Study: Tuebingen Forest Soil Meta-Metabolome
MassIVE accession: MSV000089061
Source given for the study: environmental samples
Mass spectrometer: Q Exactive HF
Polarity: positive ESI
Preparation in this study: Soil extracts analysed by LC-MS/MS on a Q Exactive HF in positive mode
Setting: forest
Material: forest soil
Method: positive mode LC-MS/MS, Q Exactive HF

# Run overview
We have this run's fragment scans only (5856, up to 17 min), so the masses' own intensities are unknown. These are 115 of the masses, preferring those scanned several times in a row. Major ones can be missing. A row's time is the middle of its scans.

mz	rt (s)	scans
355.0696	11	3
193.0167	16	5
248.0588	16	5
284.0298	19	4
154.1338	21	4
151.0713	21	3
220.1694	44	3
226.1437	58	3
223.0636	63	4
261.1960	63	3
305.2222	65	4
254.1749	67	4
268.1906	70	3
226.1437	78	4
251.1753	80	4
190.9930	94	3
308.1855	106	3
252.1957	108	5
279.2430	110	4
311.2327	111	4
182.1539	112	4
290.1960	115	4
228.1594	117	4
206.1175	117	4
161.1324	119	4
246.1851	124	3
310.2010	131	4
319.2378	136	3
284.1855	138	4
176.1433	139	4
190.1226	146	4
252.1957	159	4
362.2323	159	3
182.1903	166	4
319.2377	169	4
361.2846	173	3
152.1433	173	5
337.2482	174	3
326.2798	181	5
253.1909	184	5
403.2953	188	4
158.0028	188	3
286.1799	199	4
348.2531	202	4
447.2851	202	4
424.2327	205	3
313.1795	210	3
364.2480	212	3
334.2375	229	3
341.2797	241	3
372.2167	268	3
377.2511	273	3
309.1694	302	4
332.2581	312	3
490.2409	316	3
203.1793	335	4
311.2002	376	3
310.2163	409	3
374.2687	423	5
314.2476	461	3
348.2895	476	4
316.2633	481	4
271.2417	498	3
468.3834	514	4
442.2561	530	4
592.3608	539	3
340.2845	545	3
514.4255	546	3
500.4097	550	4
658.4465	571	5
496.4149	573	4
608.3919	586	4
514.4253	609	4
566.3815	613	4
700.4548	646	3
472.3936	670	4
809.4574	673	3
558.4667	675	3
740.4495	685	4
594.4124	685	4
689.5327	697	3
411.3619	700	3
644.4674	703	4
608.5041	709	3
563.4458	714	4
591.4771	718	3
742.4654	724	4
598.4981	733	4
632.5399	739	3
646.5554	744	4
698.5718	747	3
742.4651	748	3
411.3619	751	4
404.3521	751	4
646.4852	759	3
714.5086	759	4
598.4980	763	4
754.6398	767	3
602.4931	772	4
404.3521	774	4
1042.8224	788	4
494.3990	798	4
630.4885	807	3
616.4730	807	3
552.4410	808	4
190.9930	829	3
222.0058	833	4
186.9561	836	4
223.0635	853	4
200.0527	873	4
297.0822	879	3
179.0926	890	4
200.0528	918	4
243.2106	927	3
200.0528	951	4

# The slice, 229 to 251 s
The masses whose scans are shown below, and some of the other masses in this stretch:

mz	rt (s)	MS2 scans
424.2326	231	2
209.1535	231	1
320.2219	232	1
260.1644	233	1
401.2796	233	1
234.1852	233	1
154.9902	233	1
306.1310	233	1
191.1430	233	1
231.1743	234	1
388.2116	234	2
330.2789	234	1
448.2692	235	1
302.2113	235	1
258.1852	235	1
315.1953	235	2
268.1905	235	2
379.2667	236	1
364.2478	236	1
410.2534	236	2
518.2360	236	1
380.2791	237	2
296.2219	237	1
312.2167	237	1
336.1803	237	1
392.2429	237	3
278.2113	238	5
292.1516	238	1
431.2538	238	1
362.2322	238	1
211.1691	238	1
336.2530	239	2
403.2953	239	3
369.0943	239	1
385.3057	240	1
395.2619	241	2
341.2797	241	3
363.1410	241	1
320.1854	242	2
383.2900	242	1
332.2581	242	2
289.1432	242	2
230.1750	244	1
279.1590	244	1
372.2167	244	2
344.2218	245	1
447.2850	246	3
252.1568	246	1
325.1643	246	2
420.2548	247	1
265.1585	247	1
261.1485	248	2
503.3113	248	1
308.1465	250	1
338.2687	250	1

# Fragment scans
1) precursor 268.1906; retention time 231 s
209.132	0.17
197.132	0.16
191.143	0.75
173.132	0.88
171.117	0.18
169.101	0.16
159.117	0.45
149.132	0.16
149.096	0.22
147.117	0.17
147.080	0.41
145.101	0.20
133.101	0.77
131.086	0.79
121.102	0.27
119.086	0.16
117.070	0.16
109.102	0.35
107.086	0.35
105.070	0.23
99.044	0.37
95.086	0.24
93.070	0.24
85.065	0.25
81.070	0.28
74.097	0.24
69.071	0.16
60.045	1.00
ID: Composition C15H26NO3+; not identified further.
Annotated peaks:
- 69.071 C5H9+
- 81.070 C6H9+
- 85.065 C5H9O+
- 93.070 C7H9+
- 95.086 C7H11+
- 99.044 C5H7O2+
- 105.070 C8H9+
- 107.086 C8H11+
- 109.102 C8H13+
- 117.070 C9H9+
- 119.086 C9H11+
- 147.080 C10H11O+
- 149.096 C10H13O+
- 169.101 C13H13+
- 191.143 C13H19O+
- 197.132 C15H17+

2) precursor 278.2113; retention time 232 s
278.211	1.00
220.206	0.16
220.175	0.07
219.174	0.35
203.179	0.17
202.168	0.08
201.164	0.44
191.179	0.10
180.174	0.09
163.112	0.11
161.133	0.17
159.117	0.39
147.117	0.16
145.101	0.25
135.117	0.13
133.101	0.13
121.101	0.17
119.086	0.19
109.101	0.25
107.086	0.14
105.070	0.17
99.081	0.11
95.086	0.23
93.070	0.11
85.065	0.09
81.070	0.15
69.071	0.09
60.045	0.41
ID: Composition C17H28NO2+; not identified further.
Annotated peaks:
- 60.045 C2H6NO+
- 69.071 C5H9+
- 81.070 C6H9+
- 85.065 C5H9O+
- 93.070 C7H9+
- 95.086 C7H11+
- 99.081 C6H11O+
- 105.070 C8H9+
- 107.086 C8H11+
- 109.101 C8H13+
- 119.086 C9H11+
- 163.112 C11H15O+
- 180.174 C12H22N+
- 191.179 C14H23+
- 201.164 C15H21+
- 203.179 C15H23+
- 219.174 C15H23O+
- 220.206 C15H26N+
- 278.211 C17H28NO2+ precursor

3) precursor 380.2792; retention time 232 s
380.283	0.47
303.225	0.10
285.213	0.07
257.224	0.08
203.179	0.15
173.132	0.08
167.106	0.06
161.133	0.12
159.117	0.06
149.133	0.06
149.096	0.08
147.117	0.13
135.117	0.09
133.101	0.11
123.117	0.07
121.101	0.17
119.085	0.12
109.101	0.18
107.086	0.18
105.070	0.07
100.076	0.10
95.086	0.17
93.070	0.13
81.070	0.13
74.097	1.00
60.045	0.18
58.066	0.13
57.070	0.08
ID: Composition C22H38NO4+; not identified further.
Annotated peaks:
- 57.070 C4H9+
- 58.066 C3H8N+
- 60.045 C2H6NO+
- 74.097 C4H12N+
- 81.070 C6H9+
- 93.070 C7H9+
- 95.086 C7H11+
- 100.076 C5H10NO+
- 105.070 C8H9+
- 107.086 C8H11+
- 109.101 C8H13+
- 119.085 C9H11+
- 149.096 C10H13O+
- 167.106 C10H15O2+
- 203.179 C15H23+
- 380.283 C22H38NO4+ precursor

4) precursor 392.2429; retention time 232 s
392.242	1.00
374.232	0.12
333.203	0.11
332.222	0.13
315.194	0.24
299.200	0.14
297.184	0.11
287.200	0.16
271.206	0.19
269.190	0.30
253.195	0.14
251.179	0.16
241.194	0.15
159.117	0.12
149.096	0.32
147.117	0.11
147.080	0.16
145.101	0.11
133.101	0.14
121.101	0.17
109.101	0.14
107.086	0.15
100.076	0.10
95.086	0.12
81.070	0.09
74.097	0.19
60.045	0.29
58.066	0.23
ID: Composition C22H34NO5+; not identified further.
Annotated peaks:
- 58.066 C3H8N+
- 60.045 C2H6NO+
- 74.097 C4H12N+
- 81.070 C6H9+
- 95.086 C7H11+
- 100.076 C5H10NO+
- 107.086 C8H11+
- 109.101 C8H13+
- 147.080 C10H11O+
- 149.096 C10H13O+
- 241.194 C18H25+
- 251.179 C19H23+
- 253.195 C19H25+
- 269.190 C19H25O+
- 271.206 C19H27O+
- 287.200 C19H27O2+
- 297.184 C20H25O2+
- 299.200 C20H27O2+
- 332.222 C20H30NO3+
- 374.232 C22H32NO4+
- 392.242 C22H34NO5+ precursor

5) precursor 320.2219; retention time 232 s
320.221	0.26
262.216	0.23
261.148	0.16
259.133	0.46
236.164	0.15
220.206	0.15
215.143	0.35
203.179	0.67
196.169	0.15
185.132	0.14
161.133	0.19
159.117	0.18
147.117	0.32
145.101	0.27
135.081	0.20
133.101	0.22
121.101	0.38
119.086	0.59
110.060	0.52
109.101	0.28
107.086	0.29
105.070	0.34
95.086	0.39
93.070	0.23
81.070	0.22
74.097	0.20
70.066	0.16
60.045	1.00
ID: Composition C19H30NO3+; not identified further.
Annotated peaks:
- 60.045 C2H6NO+
- 70.066 C4H8N+
- 74.097 C4H12N+
- 81.070 C6H9+
- 93.070 C7H9+
- 95.086 C7H11+
- 105.070 C8H9+
- 107.086 C8H11+
- 109.101 C8H13+
- 110.060 C6H8NO+
- 119.086 C9H11+
- 135.081 C9H11O+
- 196.169 C12H22NO+
- 203.179 C15H23+
- 215.143 C15H19O+
- 220.206 C15H26N+
- 236.164 C14H22NO2+
- 261.148 C16H21O3+
- 262.216 C17H28NO+
- 320.221 C19H30NO3+ precursor

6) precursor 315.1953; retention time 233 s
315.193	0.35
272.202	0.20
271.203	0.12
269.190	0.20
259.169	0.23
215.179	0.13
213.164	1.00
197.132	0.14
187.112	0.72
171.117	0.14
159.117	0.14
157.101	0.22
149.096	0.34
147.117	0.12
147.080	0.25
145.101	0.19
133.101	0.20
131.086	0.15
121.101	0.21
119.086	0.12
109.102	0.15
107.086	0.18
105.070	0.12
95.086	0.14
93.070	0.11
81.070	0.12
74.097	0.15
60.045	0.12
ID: Composition C20H27O3+; not identified further.
Annotated peaks:
- 81.070 C6H9+
- 93.070 C7H9+
- 95.086 C7H11+
- 105.070 C8H9+
- 107.086 C8H11+
- 109.102 C8H13+
- 119.086 C9H11+
- 147.080 C10H11O+
- 149.096 C10H13O+
- 187.112 C13H15O+
- 197.132 C15H17+
- 213.164 C16H21+
- 215.179 C16H23+
- 259.169 C17H23O2+
- 269.190 C19H25O+
- 315.193 C20H27O3+ precursor

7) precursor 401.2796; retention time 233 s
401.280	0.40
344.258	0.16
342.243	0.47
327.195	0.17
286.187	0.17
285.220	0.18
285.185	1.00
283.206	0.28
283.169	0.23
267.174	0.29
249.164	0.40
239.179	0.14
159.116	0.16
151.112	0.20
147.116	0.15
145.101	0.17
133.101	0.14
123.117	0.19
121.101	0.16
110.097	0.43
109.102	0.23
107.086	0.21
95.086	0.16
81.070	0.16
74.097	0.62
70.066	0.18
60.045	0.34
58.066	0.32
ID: Best ion formula, uncertain: C24H37N2O3+. Another ion of the same compound would help confirm this.
Annotated peaks:
- 58.066 C3H8N+
- 60.045 C2H6NO+
- 70.066 C4H8N+
- 74.097 C4H12N+
- 81.070 C6H9+
- 95.086 C7H11+
- 107.086 C8H11+
- 109.102 C8H13+
- 110.097 C7H12N+
- 151.112 C10H15O+
- 239.179 C18H23+
- 267.174 C19H23O+
- 283.169 C19H23O2+
- 283.206 C20H27O+
- 285.185 C19H25O2+
- 342.243 C22H32NO2+
- 344.258 C22H34NO2+
- 401.280 C24H37N2O3+ precursor

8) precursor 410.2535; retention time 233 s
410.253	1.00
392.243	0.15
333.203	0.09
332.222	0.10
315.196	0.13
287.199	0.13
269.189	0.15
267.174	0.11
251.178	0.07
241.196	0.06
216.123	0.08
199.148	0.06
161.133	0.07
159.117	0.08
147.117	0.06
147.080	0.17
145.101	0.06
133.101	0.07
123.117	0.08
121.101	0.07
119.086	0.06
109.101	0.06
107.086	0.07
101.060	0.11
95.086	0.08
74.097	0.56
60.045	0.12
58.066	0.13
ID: Composition C22H36NO6+; not identified further.
Annotated peaks:
- 58.066 C3H8N+
- 60.045 C2H6NO+
- 74.097 C4H12N+
- 95.086 C7H11+
- 101.060 C5H9O2+
- 107.086 C8H11+
- 109.101 C8H13+
- 119.086 C9H11+
- 147.080 C10H11O+
- 199.148 C15H19+
- 216.123 C10H18NO4+
- 241.196 C18H25+
- 267.174 C19H23O+
- 315.196 C20H27O3+
- 332.222 C20H30NO3+
- 392.243 C22H34NO5+
- 410.253 C22H36NO6+ precursor

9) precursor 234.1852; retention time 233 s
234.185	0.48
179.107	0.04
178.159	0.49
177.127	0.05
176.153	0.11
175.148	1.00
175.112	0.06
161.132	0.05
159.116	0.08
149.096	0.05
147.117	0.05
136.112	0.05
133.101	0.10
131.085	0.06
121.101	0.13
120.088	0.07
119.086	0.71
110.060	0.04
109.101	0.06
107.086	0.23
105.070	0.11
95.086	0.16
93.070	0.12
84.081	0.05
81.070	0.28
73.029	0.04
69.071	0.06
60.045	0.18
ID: C15H24NO+; most likely C15H23NO as [M+H]+. No structure assigned.
Annotated peaks:
- 60.045 C2H6NO+
- 69.071 C5H9+
- 81.070 C6H9+
- 84.081 C5H10N+
- 93.070 C7H9+
- 95.086 C7H11+
- 105.070 C8H9+
- 107.086 C8H11+
- 109.101 C8H13+
- 110.060 C6H8NO+
- 119.086 C9H11+
- 136.112 C9H14N+
- 149.096 C10H13O+
- 175.112 C12H15O+
- 175.148 C13H19+
- 177.127 C12H17O+
- 178.159 C12H20N+
- 234.185 C15H24NO+ precursor

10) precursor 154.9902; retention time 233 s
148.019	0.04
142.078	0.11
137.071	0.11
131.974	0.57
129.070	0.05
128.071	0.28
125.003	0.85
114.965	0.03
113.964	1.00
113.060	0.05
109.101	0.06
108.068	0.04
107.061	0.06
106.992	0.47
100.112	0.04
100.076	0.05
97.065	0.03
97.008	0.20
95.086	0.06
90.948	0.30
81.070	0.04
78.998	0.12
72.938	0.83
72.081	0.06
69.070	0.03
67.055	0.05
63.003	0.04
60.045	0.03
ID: Probably not a sample metabolite as such: iron adduct ion, FeC4H7N2O+.

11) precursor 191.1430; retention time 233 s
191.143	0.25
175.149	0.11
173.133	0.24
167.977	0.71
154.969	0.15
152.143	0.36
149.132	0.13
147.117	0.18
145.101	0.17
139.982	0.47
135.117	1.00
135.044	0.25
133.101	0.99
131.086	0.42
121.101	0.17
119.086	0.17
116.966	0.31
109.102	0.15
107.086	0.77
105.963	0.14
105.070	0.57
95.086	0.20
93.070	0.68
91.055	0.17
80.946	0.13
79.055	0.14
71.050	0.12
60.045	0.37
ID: Composition C13H19O+; not identified further.
Annotated peaks:
- 71.050 C4H7O+
- 79.055 C6H7+
- 91.055 C7H7+
- 93.070 C7H9+
- 95.086 C7H11+
- 105.070 C8H9+
- 107.086 C8H11+
- 109.102 C8H13+
- 119.086 C9H11+
- 191.143 C13H19O+ precursor

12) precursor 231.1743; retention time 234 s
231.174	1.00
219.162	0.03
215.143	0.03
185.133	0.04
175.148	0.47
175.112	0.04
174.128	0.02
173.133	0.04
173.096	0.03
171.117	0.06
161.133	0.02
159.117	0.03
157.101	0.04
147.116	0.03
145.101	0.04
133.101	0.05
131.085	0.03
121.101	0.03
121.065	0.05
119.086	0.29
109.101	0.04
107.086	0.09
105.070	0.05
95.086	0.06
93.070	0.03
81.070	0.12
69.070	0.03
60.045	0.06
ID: Composition C16H23O+; not identified further.
Annotated peaks:
- 69.070 C5H9+
- 81.070 C6H9+
- 93.070 C7H9+
- 95.086 C7H11+
- 105.070 C8H9+
- 107.086 C8H11+
- 109.101 C8H13+
- 119.086 C9H11+
- 121.065 C8H9O+
- 173.096 C12H13O+
- 175.112 C12H15O+
- 175.148 C13H19+
- 215.143 C15H19O+
- 231.174 C16H23O+ precursor

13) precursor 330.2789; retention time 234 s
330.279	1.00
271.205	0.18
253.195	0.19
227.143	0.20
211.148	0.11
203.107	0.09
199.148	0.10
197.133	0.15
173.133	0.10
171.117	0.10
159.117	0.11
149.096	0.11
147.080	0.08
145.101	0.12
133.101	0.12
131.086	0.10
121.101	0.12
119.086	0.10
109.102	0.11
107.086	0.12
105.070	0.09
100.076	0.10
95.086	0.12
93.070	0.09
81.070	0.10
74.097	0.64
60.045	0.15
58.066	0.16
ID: Best ion formula, uncertain: C22H36NO+.
Possible structures for C22H35NO [M+H]+ (probability):
- CC12CCC(O)CC1=CCC1C2CCC2(C)C(NC3CC3)CCC12 0.14
- CC12CCCC1C1C(NC3CC3)C=C3CC(O)CCC3(C)C1CC2 0.06
- CC12CCC(O)CC1=CCC1C2CCC2(C)C(C3CCN3)CCC12 0.05
- CN=C(C)C1CCC2C3CC=C4CC(O)CCC4(C)C3CCC12C 0.04
- CC12CCC(O)CC1=CCC1C2CCC2(C)C(CC3CN3)CCC12 0.04
- other 0.67
Annotated peaks:
- 58.066 C3H8N+
- 60.045 C2H6NO+
- 74.097 C4H12N+
- 81.070 C6H9+
- 93.070 C7H9+
- 95.086 C7H11+
- 100.076 C5H10NO+
- 105.070 C8H9+
- 107.086 C8H11+
- 109.102 C8H13+
- 119.086 C9H11+
- 147.080 C10H11O+
- 149.096 C10H13O+
- 199.148 C15H19+
- 253.195 C19H25+
- 271.205 C19H27O+
- 330.279 C22H36NO+ precursor

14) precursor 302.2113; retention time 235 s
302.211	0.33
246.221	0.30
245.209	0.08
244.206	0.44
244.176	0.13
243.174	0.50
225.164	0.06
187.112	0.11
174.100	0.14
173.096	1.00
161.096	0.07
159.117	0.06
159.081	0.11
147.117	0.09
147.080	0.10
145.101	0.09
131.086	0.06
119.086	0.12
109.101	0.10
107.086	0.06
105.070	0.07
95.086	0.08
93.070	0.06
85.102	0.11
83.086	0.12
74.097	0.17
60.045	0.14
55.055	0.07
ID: Composition C19H28NO2+; not identified further.
Annotated peaks:
- 55.055 C4H7+
- 60.045 C2H6NO+
- 74.097 C4H12N+
- 83.086 C6H11+
- 85.102 C6H13+
- 93.070 C7H9+
- 95.086 C7H11+
- 105.070 C8H9+
- 107.086 C8H11+
- 109.101 C8H13+
- 119.086 C9H11+
- 147.080 C10H11O+
- 159.081 C11H11O+
- 161.096 C11H13O+
- 173.096 C12H13O+
- 187.112 C13H15O+
- 225.164 C17H21+
- 243.174 C17H23O+
- 244.206 C17H26N+
- 246.221 C17H28N+
- 302.211 C19H28NO2+ precursor

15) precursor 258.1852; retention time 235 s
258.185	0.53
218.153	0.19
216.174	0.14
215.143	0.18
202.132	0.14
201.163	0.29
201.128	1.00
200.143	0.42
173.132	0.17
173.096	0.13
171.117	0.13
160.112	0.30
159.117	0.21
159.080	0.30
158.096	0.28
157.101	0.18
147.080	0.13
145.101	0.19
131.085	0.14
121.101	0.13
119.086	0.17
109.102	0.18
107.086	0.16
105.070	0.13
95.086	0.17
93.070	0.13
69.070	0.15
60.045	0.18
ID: Composition C17H24NO+; not identified further.
Possible structures for C17H23NO [M+H]+ (probability):
- Dextrorphan, CN1CCC23CCCCC2C1Cc1ccc(O)cc13 0.44
- other 0.56
Annotated peaks:
- 60.045 C2H6NO+
- 69.070 C5H9+
- 93.070 C7H9+
- 95.086 C7H11+
- 105.070 C8H9+
- 107.086 C8H11+
- 109.102 C8H13+
- 119.086 C9H11+
- 147.080 C10H11O+
- 158.096 C11H12N+
- 159.080 C11H11O+
- 160.112 C11H14N+
- 173.096 C12H13O+
- 200.143 C14H18N+
- 201.128 C14H17O+
- 215.143 C15H19O+
- 216.174 C15H22N+
- 218.153 C14H20NO+
- 258.185 C17H24NO+ precursor

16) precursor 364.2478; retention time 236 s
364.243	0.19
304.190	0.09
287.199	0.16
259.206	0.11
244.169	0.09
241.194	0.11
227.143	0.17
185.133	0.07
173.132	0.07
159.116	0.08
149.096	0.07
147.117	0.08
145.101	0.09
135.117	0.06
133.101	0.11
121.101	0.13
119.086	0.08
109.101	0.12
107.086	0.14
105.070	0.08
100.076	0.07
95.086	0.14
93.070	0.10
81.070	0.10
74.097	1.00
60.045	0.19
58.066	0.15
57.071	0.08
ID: Composition C21H34NO4+; not identified further.
Annotated peaks:
- 57.071 C4H9+
- 81.070 C6H9+
- 93.070 C7H9+
- 95.086 C7H11+
- 105.070 C8H9+
- 107.086 C8H11+
- 109.101 C8H13+
- 119.086 C9H11+
- 149.096 C10H13O+
- 244.169 C16H22NO+
- 259.206 C18H27O+
- 304.190 C18H26NO3+

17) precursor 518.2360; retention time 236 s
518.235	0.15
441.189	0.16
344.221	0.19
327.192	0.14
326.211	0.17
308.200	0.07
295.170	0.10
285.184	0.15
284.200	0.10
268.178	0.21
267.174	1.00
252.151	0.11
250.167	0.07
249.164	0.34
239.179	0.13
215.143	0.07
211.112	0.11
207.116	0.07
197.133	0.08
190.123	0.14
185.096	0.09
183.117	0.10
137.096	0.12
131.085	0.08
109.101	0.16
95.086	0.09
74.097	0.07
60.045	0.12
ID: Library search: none. Formula: undetermined. By mass alone: 137.096 C9H13O+, 109.101 C8H13+, 95.086 C7H11+, 74.097 C4H12N+.

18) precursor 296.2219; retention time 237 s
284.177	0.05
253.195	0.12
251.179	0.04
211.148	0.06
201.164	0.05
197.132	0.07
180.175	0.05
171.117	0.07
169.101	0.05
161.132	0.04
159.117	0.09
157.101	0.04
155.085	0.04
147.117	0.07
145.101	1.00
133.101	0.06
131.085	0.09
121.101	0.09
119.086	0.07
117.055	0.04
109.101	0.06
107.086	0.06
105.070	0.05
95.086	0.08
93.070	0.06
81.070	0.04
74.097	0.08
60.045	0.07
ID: Composition C17H30NO3+; not identified further.
Annotated peaks:
- 81.070 C6H9+
- 93.070 C7H9+
- 95.086 C7H11+
- 105.070 C8H9+
- 107.086 C8H11+
- 109.101 C8H13+
- 119.086 C9H11+
- 180.175 C12H22N+
- 197.132 C15H17+
- 201.164 C15H21+
- 211.148 C16H19+

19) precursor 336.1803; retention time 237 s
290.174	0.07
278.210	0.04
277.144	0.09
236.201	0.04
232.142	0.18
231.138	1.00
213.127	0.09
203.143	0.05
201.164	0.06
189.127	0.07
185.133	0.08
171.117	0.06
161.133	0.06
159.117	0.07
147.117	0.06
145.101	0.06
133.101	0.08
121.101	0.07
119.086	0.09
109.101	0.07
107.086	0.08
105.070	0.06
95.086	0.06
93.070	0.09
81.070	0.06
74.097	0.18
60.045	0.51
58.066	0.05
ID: Composition C18H26NO5+; not identified further.
Annotated peaks:
- 58.066 C3H8N+
- 60.045 C2H6NO+
- 74.097 C4H12N+
- 81.070 C6H9+
- 93.070 C7H9+
- 95.086 C7H11+
- 105.070 C8H9+
- 107.086 C8H11+
- 109.101 C8H13+
- 119.086 C9H11+
- 189.127 C13H17O+
- 201.164 C15H21+
- 203.143 C14H19O+
- 213.127 C15H17O+
- 231.138 C15H19O2+
- 236.201 C15H26NO+
- 277.144 C16H21O4+

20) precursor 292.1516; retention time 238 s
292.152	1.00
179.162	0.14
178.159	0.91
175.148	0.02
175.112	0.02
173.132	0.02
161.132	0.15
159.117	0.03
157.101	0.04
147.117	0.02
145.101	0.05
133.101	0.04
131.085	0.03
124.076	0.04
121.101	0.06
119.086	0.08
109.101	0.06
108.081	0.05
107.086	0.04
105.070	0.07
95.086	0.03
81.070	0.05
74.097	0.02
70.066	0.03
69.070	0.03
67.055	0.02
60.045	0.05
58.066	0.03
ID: Best ion formula, uncertain: C14H23NNaO4+. Another ion of the same compound would help confirm this.
Annotated peaks:
- 60.045 C2H6NO+
- 81.070 C6H9+
- 105.070 C8H9+
- 107.086 C8H11+
- 108.081 C7H10N+
- 109.101 C8H13+
- 119.086 C9H11+
- 124.076 C7H10NO+
- 178.159 C12H20N+
- 292.152 C14H23NNaO4+ precursor

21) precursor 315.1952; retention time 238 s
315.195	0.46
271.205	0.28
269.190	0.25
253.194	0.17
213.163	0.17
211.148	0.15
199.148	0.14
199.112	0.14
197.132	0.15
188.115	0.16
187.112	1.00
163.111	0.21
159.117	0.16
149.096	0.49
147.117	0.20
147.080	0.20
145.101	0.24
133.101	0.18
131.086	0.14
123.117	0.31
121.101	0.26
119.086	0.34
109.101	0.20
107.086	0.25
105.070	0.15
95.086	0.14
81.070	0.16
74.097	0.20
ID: Composition C20H27O3+; not identified further.
Annotated peaks:
- 81.070 C6H9+
- 95.086 C7H11+
- 105.070 C8H9+
- 107.086 C8H11+
- 109.101 C8H13+
- 119.086 C9H11+
- 147.080 C10H11O+
- 149.096 C10H13O+
- 163.111 C11H15O+
- 187.112 C13H15O+
- 197.132 C15H17+
- 199.112 C14H15O+
- 199.148 C15H19+
- 211.148 C16H19+
- 213.163 C16H21+
- 269.190 C19H25O+
- 315.195 C20H27O3+ precursor

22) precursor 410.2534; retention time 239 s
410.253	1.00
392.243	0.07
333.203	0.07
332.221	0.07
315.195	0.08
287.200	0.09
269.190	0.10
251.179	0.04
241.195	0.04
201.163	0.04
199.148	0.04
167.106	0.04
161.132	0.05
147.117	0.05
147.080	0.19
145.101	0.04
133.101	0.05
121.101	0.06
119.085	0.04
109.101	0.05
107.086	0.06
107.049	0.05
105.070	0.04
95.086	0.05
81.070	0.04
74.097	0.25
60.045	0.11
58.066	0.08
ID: Composition C22H36NO6+; not identified further.
Annotated peaks:
- 58.066 C3H8N+
- 60.045 C2H6NO+
- 74.097 C4H12N+
- 81.070 C6H9+
- 95.086 C7H11+
- 105.070 C8H9+
- 107.049 C7H7O+
- 107.086 C8H11+
- 109.101 C8H13+
- 119.085 C9H11+
- 147.080 C10H11O+
- 167.106 C10H15O2+
- 199.148 C15H19+
- 201.163 C15H21+
- 241.195 C18H25+
- 251.179 C19H23+
- 269.190 C19H25O+
- 287.200 C19H27O2+
- 315.195 C20H27O3+
- 332.221 C20H30NO3+
- 392.243 C22H34NO5+
- 410.253 C22H36NO6+ precursor

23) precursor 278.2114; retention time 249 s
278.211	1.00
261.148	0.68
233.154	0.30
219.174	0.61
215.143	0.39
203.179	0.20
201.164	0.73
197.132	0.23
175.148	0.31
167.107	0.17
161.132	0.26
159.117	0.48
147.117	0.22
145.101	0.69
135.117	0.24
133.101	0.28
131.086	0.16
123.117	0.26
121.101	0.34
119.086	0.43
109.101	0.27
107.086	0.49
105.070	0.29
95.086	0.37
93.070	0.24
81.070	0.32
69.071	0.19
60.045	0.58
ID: Composition C17H28NO2+; not identified further.
Annotated peaks:
- 60.045 C2H6NO+
- 69.071 C5H9+
- 81.070 C6H9+
- 93.070 C7H9+
- 95.086 C7H11+
- 105.070 C8H9+
- 107.086 C8H11+
- 109.101 C8H13+
- 119.086 C9H11+
- 167.107 C10H15O2+
- 175.148 C13H19+
- 197.132 C15H17+
- 201.164 C15H21+
- 203.179 C15H23+
- 215.143 C15H19O+
- 219.174 C15H23O+
- 233.154 C15H21O2+
- 278.211 C17H28NO2+ precursor

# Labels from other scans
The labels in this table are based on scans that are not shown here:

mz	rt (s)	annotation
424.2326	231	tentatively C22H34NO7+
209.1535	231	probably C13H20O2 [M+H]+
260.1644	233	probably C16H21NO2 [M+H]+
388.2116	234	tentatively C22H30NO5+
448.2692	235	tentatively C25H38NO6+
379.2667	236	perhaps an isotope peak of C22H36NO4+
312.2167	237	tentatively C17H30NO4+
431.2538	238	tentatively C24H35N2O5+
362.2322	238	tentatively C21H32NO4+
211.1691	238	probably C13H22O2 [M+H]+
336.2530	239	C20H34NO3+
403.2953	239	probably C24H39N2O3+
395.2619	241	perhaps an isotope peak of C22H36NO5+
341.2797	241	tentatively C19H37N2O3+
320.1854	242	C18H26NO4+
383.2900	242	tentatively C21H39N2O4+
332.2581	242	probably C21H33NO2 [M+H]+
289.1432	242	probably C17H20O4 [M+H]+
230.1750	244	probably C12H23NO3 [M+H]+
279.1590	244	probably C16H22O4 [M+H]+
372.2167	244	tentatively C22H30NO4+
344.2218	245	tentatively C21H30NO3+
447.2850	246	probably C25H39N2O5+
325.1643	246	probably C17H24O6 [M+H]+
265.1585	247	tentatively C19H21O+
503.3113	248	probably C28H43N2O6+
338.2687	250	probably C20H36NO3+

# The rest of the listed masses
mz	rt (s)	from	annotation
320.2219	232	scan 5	C19H30NO3+
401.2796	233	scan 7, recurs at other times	tentatively C24H37N2O3+ (perhaps background, or a peak's tail)
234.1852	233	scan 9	probably C15H23NO [M+H]+
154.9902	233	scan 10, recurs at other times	probably an iron adduct ion (perhaps background, or a peak's tail)
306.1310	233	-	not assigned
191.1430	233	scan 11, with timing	probably [M+H-H2O]+ of the molecule that gives 209.1535 (C13H20O2)
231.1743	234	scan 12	C16H23O+
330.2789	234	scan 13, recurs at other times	tentatively C22H36NO+ (perhaps background, or a peak's tail)
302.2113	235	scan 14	C19H28NO2+
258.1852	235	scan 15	C17H24NO+
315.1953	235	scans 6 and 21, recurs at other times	C20H27O3+ (perhaps background, or a peak's tail)
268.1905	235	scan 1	C15H26NO3+
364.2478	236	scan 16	C21H34NO4+
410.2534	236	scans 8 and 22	C22H36NO6+
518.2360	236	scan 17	not assigned
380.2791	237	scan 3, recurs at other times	C22H38NO4+ (perhaps background, or a peak's tail)
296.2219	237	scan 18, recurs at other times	C17H30NO3+ (perhaps background, or a peak's tail)
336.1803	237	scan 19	C18H26NO5+
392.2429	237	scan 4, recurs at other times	C22H34NO5+ (perhaps background, or a peak's tail)
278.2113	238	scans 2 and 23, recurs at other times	C17H28NO2+ (perhaps background, or a peak's tail)
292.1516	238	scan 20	tentatively C14H23NNaO4+
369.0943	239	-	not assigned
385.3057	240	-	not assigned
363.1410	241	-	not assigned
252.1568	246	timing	probably [M+Na]+ of the molecule that gives 230.1750 (C12H23NO3)
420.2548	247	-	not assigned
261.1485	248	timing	probably [M+H-H2O]+ of the molecule that gives 279.1590 (C16H22O4)
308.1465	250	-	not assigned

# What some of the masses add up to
- At 231 s, 2 masses probably come from one molecule, C13H20O2: 209.1535 [M+H]+ and 191.1430 [M+H-H2O]+.
- At 244 s, 2 masses probably come from one molecule, C12H23NO3: 230.1750 [M+H]+ and 252.1568 [M+Na]+.
- At 244 s, 2 masses probably come from one molecule, C16H22O4: 279.1590 [M+H]+ and 261.1485 [M+H-H2O]+.